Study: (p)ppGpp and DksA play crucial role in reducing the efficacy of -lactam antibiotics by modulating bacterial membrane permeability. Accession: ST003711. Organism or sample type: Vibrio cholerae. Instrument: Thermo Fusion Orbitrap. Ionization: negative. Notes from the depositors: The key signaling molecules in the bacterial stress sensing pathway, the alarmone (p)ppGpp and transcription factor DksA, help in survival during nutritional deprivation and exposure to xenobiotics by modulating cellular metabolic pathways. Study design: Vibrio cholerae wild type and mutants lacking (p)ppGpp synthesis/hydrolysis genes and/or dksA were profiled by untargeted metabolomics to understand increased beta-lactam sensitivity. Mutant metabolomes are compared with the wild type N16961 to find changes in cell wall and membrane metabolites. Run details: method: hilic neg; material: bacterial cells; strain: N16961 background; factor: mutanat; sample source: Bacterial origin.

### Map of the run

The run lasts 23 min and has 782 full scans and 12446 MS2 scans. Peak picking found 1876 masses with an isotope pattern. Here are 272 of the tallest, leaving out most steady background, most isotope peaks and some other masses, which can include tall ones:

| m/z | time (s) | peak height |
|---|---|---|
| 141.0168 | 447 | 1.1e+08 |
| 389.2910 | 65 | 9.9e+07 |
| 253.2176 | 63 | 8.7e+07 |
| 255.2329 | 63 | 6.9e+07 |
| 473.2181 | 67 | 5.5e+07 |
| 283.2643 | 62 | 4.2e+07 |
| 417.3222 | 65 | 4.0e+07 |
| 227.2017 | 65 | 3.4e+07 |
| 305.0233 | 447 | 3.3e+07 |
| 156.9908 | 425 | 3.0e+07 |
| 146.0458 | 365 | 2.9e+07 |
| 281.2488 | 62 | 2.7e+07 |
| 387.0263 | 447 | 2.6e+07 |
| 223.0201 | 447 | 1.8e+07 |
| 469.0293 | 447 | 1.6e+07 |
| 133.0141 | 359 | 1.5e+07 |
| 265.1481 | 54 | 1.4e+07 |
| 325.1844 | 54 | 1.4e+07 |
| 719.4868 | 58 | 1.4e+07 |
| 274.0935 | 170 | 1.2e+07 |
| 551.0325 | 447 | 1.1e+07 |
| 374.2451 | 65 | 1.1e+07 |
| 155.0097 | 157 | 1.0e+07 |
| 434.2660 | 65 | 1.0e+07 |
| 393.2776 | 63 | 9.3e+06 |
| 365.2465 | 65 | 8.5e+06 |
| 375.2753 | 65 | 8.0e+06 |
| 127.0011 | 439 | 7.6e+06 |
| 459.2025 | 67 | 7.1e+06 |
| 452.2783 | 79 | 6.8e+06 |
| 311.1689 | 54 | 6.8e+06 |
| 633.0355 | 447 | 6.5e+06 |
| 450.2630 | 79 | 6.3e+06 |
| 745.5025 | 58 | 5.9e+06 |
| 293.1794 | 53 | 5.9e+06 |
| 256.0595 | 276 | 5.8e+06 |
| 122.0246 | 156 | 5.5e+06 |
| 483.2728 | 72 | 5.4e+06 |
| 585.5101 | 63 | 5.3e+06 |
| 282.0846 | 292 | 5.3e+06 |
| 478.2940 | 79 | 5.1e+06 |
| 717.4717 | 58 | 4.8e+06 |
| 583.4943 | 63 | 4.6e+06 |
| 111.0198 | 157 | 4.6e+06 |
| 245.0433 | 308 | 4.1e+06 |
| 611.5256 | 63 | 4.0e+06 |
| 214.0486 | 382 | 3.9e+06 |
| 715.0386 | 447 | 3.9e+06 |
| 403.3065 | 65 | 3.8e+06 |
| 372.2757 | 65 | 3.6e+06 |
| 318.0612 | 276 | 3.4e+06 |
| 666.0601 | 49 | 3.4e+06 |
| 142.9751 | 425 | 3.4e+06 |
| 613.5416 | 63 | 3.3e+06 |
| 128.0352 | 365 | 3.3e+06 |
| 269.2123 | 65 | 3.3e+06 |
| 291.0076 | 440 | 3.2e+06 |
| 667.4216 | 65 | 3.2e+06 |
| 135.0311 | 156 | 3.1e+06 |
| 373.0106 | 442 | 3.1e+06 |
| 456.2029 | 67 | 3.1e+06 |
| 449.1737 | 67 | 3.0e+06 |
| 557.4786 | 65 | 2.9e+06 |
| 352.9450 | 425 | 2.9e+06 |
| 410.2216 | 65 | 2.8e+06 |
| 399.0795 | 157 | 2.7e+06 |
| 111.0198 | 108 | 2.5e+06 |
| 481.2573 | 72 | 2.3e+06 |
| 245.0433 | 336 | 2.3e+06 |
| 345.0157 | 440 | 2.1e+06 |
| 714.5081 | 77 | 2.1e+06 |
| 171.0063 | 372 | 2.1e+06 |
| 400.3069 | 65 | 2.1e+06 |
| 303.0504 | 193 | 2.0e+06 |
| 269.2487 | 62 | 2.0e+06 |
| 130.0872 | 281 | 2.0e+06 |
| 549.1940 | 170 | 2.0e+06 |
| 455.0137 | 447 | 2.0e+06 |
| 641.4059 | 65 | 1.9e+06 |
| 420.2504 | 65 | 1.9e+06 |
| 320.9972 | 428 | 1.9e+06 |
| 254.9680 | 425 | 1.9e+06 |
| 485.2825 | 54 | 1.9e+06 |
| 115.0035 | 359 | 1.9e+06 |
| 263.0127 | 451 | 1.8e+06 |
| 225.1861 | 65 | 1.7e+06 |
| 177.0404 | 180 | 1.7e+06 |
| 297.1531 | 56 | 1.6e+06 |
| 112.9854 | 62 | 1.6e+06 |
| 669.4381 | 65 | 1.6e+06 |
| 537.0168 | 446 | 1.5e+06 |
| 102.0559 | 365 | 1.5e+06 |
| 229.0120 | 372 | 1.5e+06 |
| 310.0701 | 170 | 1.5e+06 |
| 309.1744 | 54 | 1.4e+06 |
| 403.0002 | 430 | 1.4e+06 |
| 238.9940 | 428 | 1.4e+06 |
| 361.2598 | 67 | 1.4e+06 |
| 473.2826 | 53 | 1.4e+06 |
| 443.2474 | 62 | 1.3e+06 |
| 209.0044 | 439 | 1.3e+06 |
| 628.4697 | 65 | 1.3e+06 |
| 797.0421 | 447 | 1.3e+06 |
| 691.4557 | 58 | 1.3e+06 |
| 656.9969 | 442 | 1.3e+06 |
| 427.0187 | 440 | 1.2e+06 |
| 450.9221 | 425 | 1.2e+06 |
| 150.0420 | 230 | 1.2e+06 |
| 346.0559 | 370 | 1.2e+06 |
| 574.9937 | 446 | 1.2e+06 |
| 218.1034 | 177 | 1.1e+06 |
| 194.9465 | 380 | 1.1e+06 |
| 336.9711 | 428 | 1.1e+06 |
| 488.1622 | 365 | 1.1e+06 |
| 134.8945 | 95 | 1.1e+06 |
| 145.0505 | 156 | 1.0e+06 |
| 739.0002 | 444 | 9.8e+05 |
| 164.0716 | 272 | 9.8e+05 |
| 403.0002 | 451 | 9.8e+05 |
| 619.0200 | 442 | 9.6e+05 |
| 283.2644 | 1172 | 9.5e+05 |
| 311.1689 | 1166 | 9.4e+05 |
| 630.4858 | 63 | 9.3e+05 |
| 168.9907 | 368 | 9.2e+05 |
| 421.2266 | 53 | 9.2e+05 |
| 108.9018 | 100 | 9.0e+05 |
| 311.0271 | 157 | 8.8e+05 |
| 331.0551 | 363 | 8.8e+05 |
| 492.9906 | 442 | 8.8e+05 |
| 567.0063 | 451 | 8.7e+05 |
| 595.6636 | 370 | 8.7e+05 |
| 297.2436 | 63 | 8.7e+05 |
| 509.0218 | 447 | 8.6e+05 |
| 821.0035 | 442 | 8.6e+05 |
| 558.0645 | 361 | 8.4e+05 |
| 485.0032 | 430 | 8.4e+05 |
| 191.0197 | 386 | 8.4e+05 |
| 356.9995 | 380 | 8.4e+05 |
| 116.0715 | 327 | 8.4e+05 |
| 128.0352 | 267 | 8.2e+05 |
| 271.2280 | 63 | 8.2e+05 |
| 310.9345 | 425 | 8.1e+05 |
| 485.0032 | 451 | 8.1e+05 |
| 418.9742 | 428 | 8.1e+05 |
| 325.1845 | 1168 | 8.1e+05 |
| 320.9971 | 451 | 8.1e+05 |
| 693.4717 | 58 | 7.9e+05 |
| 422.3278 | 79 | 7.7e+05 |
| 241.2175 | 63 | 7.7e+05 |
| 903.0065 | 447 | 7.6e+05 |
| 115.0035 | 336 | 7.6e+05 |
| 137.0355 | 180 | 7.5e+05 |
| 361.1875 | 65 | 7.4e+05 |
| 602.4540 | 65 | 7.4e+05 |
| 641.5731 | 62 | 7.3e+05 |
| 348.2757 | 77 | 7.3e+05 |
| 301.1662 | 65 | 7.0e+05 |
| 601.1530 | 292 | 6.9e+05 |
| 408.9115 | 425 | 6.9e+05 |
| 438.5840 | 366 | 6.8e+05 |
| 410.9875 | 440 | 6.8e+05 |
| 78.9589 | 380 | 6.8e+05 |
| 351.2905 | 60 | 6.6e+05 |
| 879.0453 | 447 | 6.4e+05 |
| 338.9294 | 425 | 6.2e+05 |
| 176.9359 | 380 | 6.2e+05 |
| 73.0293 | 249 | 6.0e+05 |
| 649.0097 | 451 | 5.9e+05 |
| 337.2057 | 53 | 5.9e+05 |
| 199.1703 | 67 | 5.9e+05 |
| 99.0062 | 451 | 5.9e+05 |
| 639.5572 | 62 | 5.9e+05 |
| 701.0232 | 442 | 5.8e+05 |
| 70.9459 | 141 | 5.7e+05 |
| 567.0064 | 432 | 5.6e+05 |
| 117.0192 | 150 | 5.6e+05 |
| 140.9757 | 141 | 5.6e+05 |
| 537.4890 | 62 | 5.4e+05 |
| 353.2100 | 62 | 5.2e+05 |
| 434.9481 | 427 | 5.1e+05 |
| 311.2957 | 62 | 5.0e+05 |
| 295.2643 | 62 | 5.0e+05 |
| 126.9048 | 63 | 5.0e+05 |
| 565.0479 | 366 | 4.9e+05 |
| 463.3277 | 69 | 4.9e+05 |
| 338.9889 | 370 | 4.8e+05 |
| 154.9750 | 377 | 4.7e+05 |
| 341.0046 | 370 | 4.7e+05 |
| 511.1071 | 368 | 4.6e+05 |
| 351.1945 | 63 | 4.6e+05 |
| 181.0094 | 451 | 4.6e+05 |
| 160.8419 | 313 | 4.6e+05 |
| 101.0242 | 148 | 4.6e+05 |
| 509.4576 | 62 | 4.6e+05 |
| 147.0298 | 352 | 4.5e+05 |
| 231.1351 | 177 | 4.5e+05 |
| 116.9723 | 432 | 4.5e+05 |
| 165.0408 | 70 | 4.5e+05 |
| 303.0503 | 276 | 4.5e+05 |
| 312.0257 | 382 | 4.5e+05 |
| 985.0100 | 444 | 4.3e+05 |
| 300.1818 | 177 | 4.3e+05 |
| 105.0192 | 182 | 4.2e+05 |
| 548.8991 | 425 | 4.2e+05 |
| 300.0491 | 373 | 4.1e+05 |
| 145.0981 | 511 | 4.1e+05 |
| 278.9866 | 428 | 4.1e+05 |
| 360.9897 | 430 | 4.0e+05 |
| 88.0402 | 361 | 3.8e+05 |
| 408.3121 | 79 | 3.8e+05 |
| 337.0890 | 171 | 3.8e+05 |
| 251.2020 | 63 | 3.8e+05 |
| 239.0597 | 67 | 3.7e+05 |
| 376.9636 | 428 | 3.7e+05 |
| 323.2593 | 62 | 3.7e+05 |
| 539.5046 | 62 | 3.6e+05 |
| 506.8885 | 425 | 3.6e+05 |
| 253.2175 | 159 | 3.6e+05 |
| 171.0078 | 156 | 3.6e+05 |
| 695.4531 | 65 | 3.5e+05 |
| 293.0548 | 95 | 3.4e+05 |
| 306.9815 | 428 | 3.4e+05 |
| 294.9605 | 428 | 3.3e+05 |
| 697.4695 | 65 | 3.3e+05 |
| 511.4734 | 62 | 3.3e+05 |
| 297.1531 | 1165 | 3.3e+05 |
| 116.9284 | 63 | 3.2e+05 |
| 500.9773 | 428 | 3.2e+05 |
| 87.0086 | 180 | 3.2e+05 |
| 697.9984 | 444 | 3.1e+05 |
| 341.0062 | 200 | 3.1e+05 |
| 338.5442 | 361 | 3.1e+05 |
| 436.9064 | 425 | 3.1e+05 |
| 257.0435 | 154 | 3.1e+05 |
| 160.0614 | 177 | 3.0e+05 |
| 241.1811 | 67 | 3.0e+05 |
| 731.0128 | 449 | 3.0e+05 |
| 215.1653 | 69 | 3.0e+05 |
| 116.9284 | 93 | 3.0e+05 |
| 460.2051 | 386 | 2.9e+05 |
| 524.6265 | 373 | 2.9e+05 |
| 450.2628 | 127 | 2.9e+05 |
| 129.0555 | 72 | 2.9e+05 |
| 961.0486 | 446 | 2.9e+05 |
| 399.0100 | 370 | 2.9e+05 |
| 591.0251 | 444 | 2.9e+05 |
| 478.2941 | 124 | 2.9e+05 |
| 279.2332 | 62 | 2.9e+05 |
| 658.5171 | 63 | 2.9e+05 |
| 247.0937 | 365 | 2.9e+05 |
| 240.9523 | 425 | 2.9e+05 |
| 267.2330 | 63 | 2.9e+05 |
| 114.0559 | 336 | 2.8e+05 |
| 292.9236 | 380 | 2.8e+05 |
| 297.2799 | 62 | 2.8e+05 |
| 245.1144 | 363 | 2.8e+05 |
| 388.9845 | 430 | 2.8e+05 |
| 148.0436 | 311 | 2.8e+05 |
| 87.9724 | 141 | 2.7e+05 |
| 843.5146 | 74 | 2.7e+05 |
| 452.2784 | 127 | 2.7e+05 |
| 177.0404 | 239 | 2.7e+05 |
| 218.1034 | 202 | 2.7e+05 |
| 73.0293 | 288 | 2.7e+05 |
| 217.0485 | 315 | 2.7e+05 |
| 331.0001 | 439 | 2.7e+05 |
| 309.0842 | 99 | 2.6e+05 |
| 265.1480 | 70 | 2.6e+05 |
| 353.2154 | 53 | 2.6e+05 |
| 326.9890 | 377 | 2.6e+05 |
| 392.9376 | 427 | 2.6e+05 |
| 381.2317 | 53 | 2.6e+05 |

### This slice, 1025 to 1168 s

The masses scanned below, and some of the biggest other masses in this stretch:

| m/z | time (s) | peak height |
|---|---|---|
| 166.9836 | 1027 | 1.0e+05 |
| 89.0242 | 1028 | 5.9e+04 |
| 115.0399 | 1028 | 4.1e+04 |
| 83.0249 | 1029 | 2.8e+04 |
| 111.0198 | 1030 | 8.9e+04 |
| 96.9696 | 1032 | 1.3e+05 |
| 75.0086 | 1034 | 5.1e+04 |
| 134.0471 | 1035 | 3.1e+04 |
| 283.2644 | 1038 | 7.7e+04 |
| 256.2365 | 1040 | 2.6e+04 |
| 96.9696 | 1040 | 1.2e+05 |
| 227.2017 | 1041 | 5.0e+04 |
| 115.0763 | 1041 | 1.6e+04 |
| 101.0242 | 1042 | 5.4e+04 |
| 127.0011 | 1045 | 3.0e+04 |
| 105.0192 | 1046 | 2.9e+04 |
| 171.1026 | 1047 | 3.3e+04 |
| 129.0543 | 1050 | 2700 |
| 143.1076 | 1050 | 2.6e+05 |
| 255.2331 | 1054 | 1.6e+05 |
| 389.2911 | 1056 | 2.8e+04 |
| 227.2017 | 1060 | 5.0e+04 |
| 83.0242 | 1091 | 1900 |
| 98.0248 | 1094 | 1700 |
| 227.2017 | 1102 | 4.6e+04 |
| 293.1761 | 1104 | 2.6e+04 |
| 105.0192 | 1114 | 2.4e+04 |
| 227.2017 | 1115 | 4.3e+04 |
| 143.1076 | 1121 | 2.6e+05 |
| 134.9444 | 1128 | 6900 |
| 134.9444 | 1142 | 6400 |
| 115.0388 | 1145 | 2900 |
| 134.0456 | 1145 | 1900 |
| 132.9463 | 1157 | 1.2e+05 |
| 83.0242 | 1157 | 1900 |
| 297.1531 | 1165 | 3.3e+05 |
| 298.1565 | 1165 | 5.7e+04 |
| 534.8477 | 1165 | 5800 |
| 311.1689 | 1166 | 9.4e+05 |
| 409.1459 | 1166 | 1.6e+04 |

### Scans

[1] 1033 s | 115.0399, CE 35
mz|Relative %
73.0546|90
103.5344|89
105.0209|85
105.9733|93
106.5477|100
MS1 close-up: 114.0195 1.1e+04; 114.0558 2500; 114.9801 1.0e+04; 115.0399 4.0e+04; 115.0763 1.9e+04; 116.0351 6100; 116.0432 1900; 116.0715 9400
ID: Ion formula probably C5H7O3-. Some main peaks are unassigned, so the spectrum may be mixed.

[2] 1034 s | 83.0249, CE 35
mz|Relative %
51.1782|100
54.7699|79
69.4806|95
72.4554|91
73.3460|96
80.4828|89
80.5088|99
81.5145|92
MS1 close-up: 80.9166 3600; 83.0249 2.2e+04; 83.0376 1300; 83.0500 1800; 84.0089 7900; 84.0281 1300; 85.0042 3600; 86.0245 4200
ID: Ion formula probably C3H3N2O-. A better scan would help confirm this. Some main peaks are unassigned, so the spectrum may be mixed.

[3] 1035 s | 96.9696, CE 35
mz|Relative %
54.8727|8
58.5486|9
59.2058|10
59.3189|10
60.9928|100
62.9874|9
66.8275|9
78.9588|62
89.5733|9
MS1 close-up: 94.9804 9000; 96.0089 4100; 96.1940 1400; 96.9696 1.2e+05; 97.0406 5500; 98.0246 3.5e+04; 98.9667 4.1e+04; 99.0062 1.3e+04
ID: Composition CH2ClO3-; not identified further. A better scan would help confirm this. (p = 0.93).
Annotated peaks: 78.9588 = CClO2- (loss of H2O); 60.9928 = CHO3- (loss of HCl)

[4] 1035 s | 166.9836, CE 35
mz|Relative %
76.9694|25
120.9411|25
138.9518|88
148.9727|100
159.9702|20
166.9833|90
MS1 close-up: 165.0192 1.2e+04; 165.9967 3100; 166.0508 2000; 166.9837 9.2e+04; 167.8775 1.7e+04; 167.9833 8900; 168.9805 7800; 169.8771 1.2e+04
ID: Likely inorganic or metal-containing ion. (p = 0.80)

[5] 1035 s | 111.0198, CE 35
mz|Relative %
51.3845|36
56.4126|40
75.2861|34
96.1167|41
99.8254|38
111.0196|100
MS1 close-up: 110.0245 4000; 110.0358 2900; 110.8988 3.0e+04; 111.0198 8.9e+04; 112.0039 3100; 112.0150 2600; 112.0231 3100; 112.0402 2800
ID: Ion formula probably C4H3N2O2-. A better scan would help confirm this. Some main peaks are unassigned, so the spectrum may be mixed.

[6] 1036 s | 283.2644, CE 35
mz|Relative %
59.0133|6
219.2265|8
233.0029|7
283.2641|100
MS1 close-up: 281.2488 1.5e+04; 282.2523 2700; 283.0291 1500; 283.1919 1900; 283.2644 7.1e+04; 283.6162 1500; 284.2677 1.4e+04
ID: Likely formula C18H36O2 ([M-H]-, ion C18H35O2-).

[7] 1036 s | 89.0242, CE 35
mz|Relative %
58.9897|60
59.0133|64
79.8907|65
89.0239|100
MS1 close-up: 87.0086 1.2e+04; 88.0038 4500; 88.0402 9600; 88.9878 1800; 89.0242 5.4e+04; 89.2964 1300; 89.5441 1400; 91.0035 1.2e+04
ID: Composition C3H5O3-; not identified further. Possibly formed in the source.

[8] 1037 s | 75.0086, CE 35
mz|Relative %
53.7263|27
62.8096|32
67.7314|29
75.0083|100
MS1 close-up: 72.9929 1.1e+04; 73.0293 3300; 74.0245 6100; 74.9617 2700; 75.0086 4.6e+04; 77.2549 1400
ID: Ion formula probably C2H3O3-. Possibly formed in the source.

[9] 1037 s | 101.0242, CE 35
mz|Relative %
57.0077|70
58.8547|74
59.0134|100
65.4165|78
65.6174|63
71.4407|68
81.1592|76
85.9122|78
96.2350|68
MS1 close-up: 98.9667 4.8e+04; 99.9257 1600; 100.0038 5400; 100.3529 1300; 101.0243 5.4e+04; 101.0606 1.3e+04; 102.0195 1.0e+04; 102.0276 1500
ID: Likely formula C4H6O3 ([M-H]-, ion C4H5O3-). Some main peaks are unassigned, so the spectrum may be mixed.

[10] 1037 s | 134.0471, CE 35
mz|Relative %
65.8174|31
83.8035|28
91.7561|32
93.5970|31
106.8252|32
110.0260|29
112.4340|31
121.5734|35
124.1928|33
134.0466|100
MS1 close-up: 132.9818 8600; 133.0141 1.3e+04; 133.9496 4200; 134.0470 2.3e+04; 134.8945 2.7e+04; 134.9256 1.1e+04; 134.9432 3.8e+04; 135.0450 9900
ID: Ion formula probably C5H4N5-. A better scan would help confirm this. Some main peaks are unassigned, so the spectrum may be mixed.

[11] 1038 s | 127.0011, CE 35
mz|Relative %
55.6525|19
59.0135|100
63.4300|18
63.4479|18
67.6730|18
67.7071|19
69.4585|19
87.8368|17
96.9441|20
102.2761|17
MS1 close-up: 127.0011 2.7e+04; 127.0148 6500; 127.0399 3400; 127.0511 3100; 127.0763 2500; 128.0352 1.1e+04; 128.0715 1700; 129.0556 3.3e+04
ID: Composition C3H4NaO4-; not identified further. Another ion of the same compound would help confirm this. Some main peaks are unassigned, so the spectrum may be mixed.

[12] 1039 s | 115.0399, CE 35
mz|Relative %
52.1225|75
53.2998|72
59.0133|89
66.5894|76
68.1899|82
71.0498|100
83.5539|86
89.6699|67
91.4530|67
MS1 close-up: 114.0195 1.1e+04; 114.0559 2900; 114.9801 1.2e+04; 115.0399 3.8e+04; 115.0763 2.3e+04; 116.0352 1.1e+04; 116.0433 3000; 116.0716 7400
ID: Likely formula C5H8O3 ([M-H]-, ion C5H7O3-). Some main peaks are unassigned, so the spectrum may be mixed. The spectrum may be mixed.

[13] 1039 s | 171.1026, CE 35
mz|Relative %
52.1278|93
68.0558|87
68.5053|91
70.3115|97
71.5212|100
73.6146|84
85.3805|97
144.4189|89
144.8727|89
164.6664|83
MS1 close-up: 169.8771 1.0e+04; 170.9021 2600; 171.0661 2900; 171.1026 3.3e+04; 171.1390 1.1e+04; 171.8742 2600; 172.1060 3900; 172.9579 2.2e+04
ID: Ion formula probably C9H15O3-. Some main peaks are unassigned, so the spectrum may be mixed.

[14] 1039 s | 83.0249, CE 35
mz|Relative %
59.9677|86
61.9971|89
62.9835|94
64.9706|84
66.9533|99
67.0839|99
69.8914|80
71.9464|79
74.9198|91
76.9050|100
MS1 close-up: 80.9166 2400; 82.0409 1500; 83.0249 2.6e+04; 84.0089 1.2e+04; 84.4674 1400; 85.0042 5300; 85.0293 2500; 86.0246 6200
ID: Ion formula probably C3H3N2O-. A better scan would help confirm this. Some main peaks are unassigned, so the spectrum may be mixed.

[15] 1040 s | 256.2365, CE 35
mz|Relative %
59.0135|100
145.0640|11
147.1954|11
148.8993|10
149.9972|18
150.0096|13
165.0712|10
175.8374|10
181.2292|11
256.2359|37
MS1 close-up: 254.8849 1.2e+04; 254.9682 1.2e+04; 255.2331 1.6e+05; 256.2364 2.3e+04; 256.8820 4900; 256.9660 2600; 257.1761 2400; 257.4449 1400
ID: Likely formula C16H32O2 ([M-H]-, ion C16H31O2-). What was isolated is the M+1 isotope of that ion. (p = 0.71)

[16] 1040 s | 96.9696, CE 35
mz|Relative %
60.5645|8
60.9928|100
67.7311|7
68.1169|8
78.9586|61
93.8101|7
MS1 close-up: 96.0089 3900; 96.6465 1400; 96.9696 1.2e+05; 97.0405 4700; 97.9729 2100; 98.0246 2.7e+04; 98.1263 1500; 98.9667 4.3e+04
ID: Composition CH2ClO3-; not identified further. A better scan would help confirm this. (p = 0.91).
Annotated peaks: 78.9586 = CClO2- (loss of H2O); 60.9928 = CHO3- (loss of HCl)

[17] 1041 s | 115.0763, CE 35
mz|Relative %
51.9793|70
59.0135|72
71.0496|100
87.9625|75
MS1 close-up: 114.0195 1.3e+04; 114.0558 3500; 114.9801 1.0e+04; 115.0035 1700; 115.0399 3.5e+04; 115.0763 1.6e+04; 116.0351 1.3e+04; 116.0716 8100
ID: Likely formula C6H12O2 ([M-H]-, ion C6H11O2-). (p = 0.76) The spectrum may be mixed.
Annotated peaks: 71.0496 = C4H7O- (loss of C2H4O); 59.0135 = C2H3O2- (loss of C4H8)
Structure candidates for C6H12O2 [M-H]-, most likely first: 0.25 3,3-dimethylbutyric acid, CC(C)(C)CC(=O)O; 0.09 CCC(C)CC(=O)O; 0.07 2-ethylbutyric acid, CCC(CC)C(=O)O; 0.03 1-hydroxy-4-methylpentan-2-one, CC(C)CC(=O)CO; 0.56 not listed

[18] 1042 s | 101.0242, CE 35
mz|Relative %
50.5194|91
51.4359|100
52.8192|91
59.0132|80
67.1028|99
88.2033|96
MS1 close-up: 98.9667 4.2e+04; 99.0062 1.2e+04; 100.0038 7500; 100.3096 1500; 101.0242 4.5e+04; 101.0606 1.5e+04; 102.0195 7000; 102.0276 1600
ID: Composition C4H5O3-; not identified further. A better scan would help confirm this. Some main peaks are unassigned, so the spectrum may be mixed.

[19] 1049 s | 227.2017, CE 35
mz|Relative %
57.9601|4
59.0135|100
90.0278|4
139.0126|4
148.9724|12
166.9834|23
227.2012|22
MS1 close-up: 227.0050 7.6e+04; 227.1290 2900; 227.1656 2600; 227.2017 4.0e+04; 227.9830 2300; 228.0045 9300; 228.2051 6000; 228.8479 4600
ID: Likely formula C14H28O2 ([M-H]-, ion C14H27O2-). (p = 0.94). Class: Fatty Acyls.
Annotated peaks: 227.2012 = precursor; 59.0135 = C2H3O2-
Structure candidates for C14H28O2 [M-H]-, most likely first: 0.11 Dodecyl acetate, CCCCCCCCCCCCOC(C)=O; 0.10 Myristic acid, CCCCCCCCCCCCCC(=O)O; 0.79 not listed

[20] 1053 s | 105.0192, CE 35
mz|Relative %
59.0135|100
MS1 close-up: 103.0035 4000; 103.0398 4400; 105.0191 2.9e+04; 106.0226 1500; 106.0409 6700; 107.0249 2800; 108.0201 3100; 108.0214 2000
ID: Composition C3H5O4-; not identified further. (p = 1.00).
Annotated peaks: 59.0135 = C2H3O2- (loss of CH2O2)

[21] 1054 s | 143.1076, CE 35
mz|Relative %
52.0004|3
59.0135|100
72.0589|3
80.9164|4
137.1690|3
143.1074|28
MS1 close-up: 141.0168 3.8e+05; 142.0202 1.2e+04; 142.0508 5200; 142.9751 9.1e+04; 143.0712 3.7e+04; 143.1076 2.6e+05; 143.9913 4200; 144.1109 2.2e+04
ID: Likely formula C8H16O2 ([M-H]-, ion C8H15O2-). (p = 0.96).
Annotated peaks: 143.1074 = precursor; 59.0135 = C2H3O2- (loss of C6H12)
Structure candidates for C8H16O2 [M-H]-, most likely first: 0.25 Hexyl acetate, CCCCCCOC(C)=O; 0.75 not listed

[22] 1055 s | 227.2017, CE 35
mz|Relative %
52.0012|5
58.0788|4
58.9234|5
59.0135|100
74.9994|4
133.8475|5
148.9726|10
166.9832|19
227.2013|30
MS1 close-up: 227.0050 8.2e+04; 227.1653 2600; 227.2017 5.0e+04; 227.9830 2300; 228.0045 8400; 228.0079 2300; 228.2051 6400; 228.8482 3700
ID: Likely formula C14H28O2 ([M-H]-, ion C14H27O2-). (p = 0.93). Class: Fatty Acyls.
Annotated peaks: 227.2013 = precursor; 59.0135 = C2H3O2-
Structure candidates for C14H28O2 [M-H]-, most likely first: 0.11 Dodecyl acetate, CCCCCCCCCCCCOC(C)=O; 0.10 Myristic acid, CCCCCCCCCCCCCC(=O)O; 0.79 not listed

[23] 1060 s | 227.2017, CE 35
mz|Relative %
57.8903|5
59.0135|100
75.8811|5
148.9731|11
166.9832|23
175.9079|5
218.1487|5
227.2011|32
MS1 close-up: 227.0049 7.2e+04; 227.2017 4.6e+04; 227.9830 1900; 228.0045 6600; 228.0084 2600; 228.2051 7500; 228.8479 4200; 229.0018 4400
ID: Likely formula C14H28O2 ([M-H]-, ion C14H27O2-). (p = 0.93). Class: Fatty Acyls.
Annotated peaks: 227.2011 = precursor; 59.0135 = C2H3O2-
Structure candidates for C14H28O2 [M-H]-, most likely first: 0.11 Dodecyl acetate, CCCCCCCCCCCCOC(C)=O; 0.10 Myristic acid, CCCCCCCCCCCCCC(=O)O; 0.79 not listed

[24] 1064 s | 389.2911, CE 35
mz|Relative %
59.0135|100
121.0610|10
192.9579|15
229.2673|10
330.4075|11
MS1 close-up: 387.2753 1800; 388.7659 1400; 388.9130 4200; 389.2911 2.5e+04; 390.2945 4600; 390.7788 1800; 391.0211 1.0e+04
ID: Composition C21H41O6-; not identified further. (p = 0.94).
Annotated peaks: 59.0135 = C2H3O2-

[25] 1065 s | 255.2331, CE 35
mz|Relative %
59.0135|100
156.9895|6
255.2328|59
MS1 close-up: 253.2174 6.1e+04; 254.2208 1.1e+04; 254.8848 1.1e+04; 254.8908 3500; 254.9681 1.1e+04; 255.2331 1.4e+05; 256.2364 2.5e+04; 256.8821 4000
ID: Likely formula C16H32O2 ([M-H]-, ion C16H31O2-). (p = 0.94). Class: Fatty Acyls.
Annotated peaks: 255.2328 = precursor; 59.0135 = C2H3O2-

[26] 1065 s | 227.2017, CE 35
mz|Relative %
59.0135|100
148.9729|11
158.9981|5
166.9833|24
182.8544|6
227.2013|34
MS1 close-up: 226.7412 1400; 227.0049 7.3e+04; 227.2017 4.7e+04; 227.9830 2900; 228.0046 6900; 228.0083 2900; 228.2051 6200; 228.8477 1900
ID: Likely formula C14H28O2 ([M-H]-, ion C14H27O2-). (p = 0.94). Class: Fatty Acyls.
Annotated peaks: 227.2013 = precursor; 59.0135 = C2H3O2-
Structure candidates for C14H28O2 [M-H]-, most likely first: 0.11 Dodecyl acetate, CCCCCCCCCCCCOC(C)=O; 0.10 Myristic acid, CCCCCCCCCCCCCC(=O)O; 0.79 not listed

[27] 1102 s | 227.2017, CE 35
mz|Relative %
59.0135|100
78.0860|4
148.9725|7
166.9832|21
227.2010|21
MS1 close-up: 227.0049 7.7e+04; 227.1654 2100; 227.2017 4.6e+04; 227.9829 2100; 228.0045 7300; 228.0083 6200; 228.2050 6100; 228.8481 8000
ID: Likely formula C14H28O2 ([M-H]-, ion C14H27O2-). (p = 0.94). Class: Fatty Acyls.
Annotated peaks: 227.2010 = precursor; 59.0135 = C2H3O2-
Structure candidates for C14H28O2 [M-H]-, most likely first: 0.11 Dodecyl acetate, CCCCCCCCCCCCOC(C)=O; 0.10 Myristic acid, CCCCCCCCCCCCCC(=O)O; 0.79 not listed

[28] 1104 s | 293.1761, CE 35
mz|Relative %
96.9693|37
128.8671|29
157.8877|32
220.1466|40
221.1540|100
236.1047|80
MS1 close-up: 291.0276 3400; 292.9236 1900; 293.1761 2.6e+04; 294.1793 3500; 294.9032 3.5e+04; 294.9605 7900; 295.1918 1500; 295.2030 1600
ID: Composition C17H25O4-; not identified further. (p = 1.00).
Annotated peaks: 236.1047 = C13H16O4-•; 221.1540 = C14H21O2- (loss of C3H4O2); 220.1466 = C14H20O2-•

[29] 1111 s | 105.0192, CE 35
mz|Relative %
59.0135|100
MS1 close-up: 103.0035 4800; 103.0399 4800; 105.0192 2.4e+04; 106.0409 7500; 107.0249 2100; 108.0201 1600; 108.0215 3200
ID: Composition C3H5O4-; not identified further. (p = 1.00).
Annotated peaks: 59.0135 = C2H3O2- (loss of CH2O2)

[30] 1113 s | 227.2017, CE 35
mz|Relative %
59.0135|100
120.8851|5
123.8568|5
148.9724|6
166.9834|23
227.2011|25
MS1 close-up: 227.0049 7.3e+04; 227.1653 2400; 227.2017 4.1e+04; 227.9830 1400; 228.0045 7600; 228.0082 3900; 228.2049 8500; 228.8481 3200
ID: Likely formula C14H28O2 ([M-H]-, ion C14H27O2-). (p = 0.94). Class: Fatty Acyls.
Annotated peaks: 227.2011 = precursor; 59.0135 = C2H3O2-
Structure candidates for C14H28O2 [M-H]-, most likely first: 0.11 Dodecyl acetate, CCCCCCCCCCCCOC(C)=O; 0.10 Myristic acid, CCCCCCCCCCCCCC(=O)O; 0.79 not listed

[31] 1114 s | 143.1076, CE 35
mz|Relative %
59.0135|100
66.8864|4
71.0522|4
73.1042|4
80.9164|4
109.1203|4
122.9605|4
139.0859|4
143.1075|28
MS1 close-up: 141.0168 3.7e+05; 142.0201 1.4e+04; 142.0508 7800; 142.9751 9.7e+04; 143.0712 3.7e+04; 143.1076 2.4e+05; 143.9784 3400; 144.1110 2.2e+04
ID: Likely formula C8H16O2 ([M-H]-, ion C8H15O2-). (p = 0.97).
Annotated peaks: 143.1075 = precursor; 59.0135 = C2H3O2- (loss of C6H12)
Structure candidates for C8H16O2 [M-H]-, most likely first: 0.25 Hexyl acetate, CCCCCCOC(C)=O; 0.75 not listed

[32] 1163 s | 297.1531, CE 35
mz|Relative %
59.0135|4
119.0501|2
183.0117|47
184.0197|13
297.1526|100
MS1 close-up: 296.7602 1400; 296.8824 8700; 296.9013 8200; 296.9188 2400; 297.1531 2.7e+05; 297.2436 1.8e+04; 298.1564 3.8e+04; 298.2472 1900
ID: Likely formula C16H26O3S ([M-H]-, ion C16H25O3S-). (p = 0.98). Class: Benzene and substituted derivatives.
Annotated peaks: 297.1526 = precursor; 184.0197 = C8H8O3S-•; 183.0117 = C8H7O3S-; 59.0135 = C2H3O2-
Structure candidates for C16H26O3S [M-H]-, most likely first: 0.09 4-decan-3-ylbenzenesulfonic acid, CCCCCCCC(CC)c1ccc(S(=O)(=O)O)cc1; 0.07 4-decan-2-ylbenzenesulfonic acid, CCCCCCCCC(C)c1ccc(S(=O)(=O)O)cc1; 0.05 4-decylbenzenesulfonic acid, CCCCCCCCCCc1ccc(S(=O)(=O)O)cc1; 0.04 4-decan-5-ylbenzenesulfonic acid, CCCCCC(CCCC)c1ccc(S(=O)(=O)O)cc1; 0.04 C10-LAS, CCCCCCC(CCC)c1ccc(S(=O)(=O)O)cc1; 0.71 not listed

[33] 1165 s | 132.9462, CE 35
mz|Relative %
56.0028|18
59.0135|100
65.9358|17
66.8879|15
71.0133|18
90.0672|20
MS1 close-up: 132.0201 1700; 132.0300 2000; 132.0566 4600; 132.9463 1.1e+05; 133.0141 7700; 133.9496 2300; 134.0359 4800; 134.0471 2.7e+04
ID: Unassigned.

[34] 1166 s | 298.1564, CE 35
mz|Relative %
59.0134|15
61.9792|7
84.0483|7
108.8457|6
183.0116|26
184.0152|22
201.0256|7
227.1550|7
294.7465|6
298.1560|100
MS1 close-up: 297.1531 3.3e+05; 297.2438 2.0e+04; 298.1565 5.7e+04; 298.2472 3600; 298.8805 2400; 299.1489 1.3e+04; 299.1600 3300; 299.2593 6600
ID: Composition C16H25O3S-; not identified further. What was isolated is the M+1 isotope of that ion.

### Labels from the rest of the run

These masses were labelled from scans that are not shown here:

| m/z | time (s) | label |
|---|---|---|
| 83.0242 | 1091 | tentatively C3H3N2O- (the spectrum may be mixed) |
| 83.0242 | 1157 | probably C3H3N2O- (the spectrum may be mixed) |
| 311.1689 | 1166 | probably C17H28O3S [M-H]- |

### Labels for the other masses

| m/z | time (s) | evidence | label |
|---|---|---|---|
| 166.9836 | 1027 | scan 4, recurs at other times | probably an inorganic or metal-containing ion (perhaps background, or a peak's tail) |
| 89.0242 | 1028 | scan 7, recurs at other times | probably C3H5O3- (perhaps background, or a peak's tail) |
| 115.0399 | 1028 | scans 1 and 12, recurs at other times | probably C5H8O3 [M-H]- (the spectrum may be mixed) (perhaps background, or a peak's tail) |
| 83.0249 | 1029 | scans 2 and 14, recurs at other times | tentatively C3H3N2O- (the spectrum may be mixed) (perhaps background, or a peak's tail) |
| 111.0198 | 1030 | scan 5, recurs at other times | tentatively C4H3N2O2- (the spectrum may be mixed) (perhaps background, or a peak's tail) |
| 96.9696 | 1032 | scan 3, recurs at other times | probably CH2ClO3- (perhaps background, or a peak's tail) |
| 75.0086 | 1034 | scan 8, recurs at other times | tentatively C2H3O3- (perhaps background, or a peak's tail) |
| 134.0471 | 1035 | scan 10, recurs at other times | tentatively C5H4N5- (the spectrum may be mixed) (perhaps background, or a peak's tail) |
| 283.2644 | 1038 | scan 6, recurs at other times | probably C18H36O2 [M-H]- (perhaps background, or a peak's tail) |
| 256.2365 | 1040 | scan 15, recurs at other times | perhaps an isotope peak of C16H31O2- (perhaps background, or a peak's tail) |
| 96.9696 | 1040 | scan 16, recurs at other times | probably CH2ClO3- (perhaps background, or a peak's tail) |
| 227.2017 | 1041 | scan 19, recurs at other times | probably C14H28O2 [M-H]- (perhaps background, or a peak's tail) |
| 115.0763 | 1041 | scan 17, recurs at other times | probably C6H12O2 [M-H]- (the spectrum may be mixed) (perhaps background, or a peak's tail) |
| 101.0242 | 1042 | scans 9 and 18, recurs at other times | probably C4H6O3 [M-H]- (the spectrum may be mixed) (perhaps background, or a peak's tail) |
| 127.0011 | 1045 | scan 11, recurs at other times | probably C3H4NaO4- (the spectrum may be mixed) (perhaps background, or a peak's tail) |
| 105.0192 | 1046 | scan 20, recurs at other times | C3H5O4- (perhaps background, or a peak's tail) |
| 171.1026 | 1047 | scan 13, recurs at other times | tentatively C9H15O3- (the spectrum may be mixed) (perhaps background, or a peak's tail) |
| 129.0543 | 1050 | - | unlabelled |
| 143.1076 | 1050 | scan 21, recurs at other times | probably C8H16O2 [M-H]- (perhaps background, or a peak's tail) |
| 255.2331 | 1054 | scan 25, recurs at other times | probably C16H32O2 [M-H]- (perhaps background, or a peak's tail) |
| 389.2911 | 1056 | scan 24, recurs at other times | C21H41O6- (perhaps background, or a peak's tail) |
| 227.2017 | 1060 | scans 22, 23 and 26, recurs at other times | probably C14H28O2 [M-H]- (perhaps background, or a peak's tail) |
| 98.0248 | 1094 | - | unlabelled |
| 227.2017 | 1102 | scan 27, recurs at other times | probably C14H28O2 [M-H]- (perhaps background, or a peak's tail) |
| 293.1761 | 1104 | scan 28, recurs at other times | C17H25O4- (perhaps background, or a peak's tail) |
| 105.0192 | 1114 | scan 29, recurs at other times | C3H5O4- (perhaps background, or a peak's tail) |
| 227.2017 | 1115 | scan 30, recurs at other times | probably C14H28O2 [M-H]- (perhaps background, or a peak's tail) |
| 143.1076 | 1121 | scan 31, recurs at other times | probably C8H16O2 [M-H]- (perhaps background, or a peak's tail) |
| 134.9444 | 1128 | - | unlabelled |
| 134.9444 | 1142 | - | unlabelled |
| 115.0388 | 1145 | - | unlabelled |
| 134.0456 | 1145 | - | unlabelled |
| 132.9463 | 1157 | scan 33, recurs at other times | unlabelled (perhaps background, or a peak's tail) |
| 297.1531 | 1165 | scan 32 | probably C16H26O3S [M-H]- |
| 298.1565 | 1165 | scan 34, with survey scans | probably an isotope peak of 297.1531 |
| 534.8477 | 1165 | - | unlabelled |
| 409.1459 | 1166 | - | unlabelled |